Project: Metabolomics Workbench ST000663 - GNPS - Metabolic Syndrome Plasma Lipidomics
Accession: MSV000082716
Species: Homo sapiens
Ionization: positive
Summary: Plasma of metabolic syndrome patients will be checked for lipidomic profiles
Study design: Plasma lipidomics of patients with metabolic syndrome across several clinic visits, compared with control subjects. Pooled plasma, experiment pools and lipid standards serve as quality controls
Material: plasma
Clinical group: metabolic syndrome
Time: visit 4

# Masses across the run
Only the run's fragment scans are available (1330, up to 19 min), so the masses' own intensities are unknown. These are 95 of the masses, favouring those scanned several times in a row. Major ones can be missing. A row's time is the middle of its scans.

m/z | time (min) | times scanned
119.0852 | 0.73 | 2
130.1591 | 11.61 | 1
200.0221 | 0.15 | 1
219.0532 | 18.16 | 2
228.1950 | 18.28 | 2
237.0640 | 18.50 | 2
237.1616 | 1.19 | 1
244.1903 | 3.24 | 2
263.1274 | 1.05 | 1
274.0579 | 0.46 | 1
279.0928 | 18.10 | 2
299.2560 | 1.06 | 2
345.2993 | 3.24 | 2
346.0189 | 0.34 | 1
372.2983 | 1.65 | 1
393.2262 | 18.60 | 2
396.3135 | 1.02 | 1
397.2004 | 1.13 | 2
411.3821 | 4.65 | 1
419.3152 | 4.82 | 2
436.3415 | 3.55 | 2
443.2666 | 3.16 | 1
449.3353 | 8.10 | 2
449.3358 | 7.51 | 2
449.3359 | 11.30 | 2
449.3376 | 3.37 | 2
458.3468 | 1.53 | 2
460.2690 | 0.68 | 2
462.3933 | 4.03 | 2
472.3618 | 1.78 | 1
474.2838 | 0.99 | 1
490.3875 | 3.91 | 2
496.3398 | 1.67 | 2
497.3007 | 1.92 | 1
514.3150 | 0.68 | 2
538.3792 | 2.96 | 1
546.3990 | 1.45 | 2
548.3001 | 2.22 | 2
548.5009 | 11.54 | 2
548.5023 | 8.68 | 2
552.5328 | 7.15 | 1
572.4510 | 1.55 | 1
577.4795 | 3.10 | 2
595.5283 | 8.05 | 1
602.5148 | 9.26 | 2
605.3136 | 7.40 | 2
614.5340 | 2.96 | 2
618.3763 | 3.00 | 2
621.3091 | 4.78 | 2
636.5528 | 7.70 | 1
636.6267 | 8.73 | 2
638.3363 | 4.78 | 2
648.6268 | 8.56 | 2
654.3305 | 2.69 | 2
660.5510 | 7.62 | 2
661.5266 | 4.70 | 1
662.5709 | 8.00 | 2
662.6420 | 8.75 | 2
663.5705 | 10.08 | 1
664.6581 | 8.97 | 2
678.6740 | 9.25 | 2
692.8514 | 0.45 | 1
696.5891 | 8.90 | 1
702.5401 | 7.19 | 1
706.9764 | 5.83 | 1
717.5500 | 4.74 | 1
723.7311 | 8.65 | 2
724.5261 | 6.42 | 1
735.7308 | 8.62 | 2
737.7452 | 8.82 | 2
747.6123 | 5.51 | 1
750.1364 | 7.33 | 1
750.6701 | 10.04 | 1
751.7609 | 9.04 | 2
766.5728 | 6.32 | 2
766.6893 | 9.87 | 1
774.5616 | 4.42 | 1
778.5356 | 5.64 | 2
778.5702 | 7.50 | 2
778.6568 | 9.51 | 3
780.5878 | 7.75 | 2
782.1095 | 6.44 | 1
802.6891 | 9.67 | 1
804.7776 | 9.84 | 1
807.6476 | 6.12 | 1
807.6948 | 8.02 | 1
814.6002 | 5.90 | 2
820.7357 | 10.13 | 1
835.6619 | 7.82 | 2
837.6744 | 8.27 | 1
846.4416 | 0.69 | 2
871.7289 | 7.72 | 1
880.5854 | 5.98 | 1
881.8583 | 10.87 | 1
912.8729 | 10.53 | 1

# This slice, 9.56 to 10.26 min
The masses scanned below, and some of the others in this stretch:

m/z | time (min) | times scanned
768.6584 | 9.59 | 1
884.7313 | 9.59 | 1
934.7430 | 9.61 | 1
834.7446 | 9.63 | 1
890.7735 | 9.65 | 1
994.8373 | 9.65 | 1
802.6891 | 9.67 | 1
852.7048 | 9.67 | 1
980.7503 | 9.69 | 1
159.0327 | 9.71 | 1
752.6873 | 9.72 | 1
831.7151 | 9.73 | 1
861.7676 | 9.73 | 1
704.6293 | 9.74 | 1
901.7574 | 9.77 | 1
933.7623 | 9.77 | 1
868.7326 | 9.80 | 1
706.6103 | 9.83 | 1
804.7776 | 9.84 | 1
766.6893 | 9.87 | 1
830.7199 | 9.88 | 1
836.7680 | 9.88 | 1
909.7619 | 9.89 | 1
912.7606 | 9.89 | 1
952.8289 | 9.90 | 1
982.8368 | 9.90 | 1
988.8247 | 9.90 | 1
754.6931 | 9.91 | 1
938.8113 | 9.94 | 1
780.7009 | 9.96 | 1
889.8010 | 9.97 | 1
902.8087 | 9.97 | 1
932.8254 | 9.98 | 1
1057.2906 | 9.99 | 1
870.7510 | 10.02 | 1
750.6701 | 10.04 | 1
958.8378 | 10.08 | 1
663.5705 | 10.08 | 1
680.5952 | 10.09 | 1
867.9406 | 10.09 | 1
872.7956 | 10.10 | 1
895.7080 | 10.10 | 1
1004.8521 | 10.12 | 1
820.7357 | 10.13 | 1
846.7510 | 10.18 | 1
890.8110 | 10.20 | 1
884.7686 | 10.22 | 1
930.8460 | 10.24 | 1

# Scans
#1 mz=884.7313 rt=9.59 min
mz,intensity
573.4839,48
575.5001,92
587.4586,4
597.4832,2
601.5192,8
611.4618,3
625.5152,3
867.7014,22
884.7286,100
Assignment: Tentative composition C55H98NO7+.
Assigned peaks: 575.5001: C37H67O4+; 601.5192: C39H69O4+; 884.7286: C55H98NO7+ precursor

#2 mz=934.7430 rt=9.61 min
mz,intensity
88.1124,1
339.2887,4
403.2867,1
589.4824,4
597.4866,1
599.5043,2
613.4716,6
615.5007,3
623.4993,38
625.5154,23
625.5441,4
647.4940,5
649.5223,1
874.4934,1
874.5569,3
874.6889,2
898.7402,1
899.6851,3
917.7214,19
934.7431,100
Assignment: Tentative composition C59H100NO7+. Confidence 0.89.
Assigned peaks: 339.2887: C21H39O3+; 589.4824: C37H65O5+; 613.4716: C38H63NO5+•; 615.5007: C39H67O5+; 625.5154: C41H69O4+; 647.4940: C42H65NO4+•; 874.6889: C56H92NO6+; 917.7214: C59H97O7+; 934.7431: C59H100NO7+ precursor

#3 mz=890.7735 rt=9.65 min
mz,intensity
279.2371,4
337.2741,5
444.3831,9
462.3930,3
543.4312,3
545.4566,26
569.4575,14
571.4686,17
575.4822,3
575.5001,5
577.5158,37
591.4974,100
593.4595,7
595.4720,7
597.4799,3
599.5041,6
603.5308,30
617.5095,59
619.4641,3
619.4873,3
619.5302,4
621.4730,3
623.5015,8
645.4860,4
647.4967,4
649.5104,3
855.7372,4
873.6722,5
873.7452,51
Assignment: The ion is C55H104NO7+. A better scan would help confirm this.

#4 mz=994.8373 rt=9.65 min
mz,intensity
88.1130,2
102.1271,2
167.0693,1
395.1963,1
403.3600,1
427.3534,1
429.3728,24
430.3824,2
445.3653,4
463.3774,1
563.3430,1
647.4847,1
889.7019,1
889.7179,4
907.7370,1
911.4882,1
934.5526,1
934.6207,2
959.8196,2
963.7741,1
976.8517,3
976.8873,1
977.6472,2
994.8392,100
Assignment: Small ions: 102.1271 C6H16N+, 88.1130 C5H14N+. No confident formula. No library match.

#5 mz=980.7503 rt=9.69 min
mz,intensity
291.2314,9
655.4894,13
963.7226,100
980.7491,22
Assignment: Tentative composition C58H103NNaO9+. Another ion of the same compound would help confirm this. Confidence 0.72.
Assigned peaks: 963.7226: C58H100NaO9+; 980.7491: C58H103NNaO9+ precursor

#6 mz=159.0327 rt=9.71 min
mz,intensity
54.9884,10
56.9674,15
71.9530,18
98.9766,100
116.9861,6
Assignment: Likely inorganic or metal-containing ion. Confidence 0.80.

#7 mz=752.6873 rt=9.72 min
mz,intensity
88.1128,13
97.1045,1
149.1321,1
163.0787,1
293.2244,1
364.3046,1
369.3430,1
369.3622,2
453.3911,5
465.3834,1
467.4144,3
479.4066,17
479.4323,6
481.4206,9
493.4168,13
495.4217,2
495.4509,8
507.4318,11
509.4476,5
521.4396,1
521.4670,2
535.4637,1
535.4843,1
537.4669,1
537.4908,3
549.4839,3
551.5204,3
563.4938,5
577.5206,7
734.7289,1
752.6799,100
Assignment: Small ions: 149.1321 C11H17+, 88.1128 C5H14N+. No confident formula. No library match.

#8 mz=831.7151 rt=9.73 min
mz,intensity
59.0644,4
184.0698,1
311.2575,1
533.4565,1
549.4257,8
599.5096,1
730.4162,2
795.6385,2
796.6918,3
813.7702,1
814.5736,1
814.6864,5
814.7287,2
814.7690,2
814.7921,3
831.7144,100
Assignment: Tentative composition C51H95N2O6+. Another ion of the same compound would help confirm this.

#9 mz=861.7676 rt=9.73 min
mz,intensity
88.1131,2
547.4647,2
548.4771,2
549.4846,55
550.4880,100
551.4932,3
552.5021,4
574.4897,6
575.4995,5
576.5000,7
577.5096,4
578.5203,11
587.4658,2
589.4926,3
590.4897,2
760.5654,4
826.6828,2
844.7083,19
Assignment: Tentative composition C54H102NO6+. What was isolated is the M+1 isotope of that ion.

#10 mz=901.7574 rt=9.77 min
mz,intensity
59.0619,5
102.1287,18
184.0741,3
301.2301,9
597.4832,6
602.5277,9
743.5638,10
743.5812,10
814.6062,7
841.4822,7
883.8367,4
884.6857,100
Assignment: The ion is C55H101N2O7+. Another ion of the same compound would help confirm this.

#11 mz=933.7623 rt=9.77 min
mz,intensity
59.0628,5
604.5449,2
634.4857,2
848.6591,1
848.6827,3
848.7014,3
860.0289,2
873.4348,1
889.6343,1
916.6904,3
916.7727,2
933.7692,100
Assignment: Tentative composition C59H101N2O6+. Another ion of the same compound would help confirm this.

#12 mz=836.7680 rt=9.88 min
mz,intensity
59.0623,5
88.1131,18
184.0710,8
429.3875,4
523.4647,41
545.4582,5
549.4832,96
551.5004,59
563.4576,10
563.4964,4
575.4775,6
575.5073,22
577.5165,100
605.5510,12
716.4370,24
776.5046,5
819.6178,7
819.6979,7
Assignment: Tentative composition C52H102NO6+. Confidence 0.79. Likely class: Glycerolipids. A better scan would help confirm this.
Assigned peaks: 551.5004: C35H67O4+; 577.5165: C37H69O4+; 605.5510: C39H73O4+

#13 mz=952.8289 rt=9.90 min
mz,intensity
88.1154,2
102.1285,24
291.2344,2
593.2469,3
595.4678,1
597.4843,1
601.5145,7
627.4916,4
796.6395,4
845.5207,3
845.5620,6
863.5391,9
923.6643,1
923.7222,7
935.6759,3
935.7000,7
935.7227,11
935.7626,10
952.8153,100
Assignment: The ion is C61H110NO6+.

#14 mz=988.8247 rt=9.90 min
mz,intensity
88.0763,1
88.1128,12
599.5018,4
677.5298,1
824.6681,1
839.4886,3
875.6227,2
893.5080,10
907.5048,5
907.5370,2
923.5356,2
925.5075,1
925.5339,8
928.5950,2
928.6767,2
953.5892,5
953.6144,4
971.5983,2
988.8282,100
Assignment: Tentative composition C64H110NO6+. A better scan would help confirm this.

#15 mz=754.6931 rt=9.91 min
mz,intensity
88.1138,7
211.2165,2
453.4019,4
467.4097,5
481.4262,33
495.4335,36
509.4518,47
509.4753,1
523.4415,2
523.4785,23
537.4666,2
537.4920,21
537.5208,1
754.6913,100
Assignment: The ion is C46H92NO6+. A better scan would help confirm this.

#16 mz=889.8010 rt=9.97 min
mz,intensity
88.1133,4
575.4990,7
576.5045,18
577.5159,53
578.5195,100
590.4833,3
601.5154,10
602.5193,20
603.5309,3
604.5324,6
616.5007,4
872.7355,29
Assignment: The ion is C56H106NO6+. What was isolated is the M+1 isotope of that ion.

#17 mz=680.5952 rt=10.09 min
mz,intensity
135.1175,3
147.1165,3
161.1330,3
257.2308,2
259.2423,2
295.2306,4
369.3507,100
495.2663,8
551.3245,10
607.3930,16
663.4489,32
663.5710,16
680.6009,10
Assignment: Ion C45H78NO3+, likely [M+NH4]+ of C45H74O3; structure open. Confidence 1.00. Likely class: Steroids and steroid derivatives.
Assigned peaks: 369.3507: C27H45+; 663.5710: C45H75O3+; 680.6009: C45H78NO3+ precursor

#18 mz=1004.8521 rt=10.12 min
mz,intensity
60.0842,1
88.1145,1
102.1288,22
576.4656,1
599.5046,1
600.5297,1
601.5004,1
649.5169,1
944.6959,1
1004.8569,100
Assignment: Tentative composition C65H112NO6+. What was isolated is the M+2 isotope of that ion. Confidence 0.65.

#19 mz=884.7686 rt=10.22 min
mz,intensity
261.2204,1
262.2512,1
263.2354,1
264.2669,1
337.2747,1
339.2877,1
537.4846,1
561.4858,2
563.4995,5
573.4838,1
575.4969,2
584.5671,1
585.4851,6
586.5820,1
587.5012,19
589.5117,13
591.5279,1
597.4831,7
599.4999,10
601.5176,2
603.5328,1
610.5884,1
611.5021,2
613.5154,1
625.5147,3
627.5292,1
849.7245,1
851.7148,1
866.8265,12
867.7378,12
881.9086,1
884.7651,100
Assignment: The ion is C56H102NO6+.

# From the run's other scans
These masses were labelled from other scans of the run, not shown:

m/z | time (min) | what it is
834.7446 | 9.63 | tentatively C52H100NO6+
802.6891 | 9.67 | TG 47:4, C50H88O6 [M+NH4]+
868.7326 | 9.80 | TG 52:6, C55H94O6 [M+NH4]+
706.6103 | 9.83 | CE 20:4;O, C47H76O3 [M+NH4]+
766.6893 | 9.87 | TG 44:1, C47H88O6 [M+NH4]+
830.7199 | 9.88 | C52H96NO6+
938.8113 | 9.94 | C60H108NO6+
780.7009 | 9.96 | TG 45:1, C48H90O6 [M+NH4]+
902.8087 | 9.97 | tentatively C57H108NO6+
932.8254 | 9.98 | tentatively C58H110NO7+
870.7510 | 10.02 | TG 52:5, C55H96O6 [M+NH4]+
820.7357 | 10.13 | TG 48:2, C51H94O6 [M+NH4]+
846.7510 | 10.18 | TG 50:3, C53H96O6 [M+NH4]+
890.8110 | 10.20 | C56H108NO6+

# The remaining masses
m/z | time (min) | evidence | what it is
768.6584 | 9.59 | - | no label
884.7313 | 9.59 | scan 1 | tentatively C55H98NO7+
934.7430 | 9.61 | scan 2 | tentatively C59H100NO7+
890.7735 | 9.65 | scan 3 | probably C55H104NO7+
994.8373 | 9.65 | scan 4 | no label
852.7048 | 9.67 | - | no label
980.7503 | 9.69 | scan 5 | tentatively C58H103NNaO9+
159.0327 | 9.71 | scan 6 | probably an inorganic or metal-containing ion
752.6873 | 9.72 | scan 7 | no label
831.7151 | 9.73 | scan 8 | tentatively C51H95N2O6+
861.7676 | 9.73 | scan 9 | perhaps an isotope peak of C54H102NO6+
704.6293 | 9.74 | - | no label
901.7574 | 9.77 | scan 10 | probably C55H101N2O7+
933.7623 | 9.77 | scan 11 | tentatively C59H101N2O6+
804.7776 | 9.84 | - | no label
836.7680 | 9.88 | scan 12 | tentatively C52H102NO6+
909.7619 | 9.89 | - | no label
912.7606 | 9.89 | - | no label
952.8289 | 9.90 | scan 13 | probably C61H110NO6+
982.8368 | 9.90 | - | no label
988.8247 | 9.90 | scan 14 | tentatively C64H110NO6+
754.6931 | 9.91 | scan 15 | probably C46H92NO6+
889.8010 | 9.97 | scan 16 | perhaps an isotope peak of C56H106NO6+
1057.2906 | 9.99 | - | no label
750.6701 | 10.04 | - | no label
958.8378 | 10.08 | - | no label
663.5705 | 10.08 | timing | probably [M+H]+ of the molecule that gives 680.5952 (C45H74O3)
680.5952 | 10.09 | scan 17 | probably C45H74O3 [M+NH4]+
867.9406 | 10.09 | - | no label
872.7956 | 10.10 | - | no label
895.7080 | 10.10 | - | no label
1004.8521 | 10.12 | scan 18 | perhaps an isotope peak of C65H112NO6+
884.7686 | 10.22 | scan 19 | probably C56H102NO6+
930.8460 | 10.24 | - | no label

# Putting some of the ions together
- At 10.09 min, 2 masses probably come from one molecule, C45H74O3: 680.5952 [M+NH4]+ and 663.5705 [M+H]+.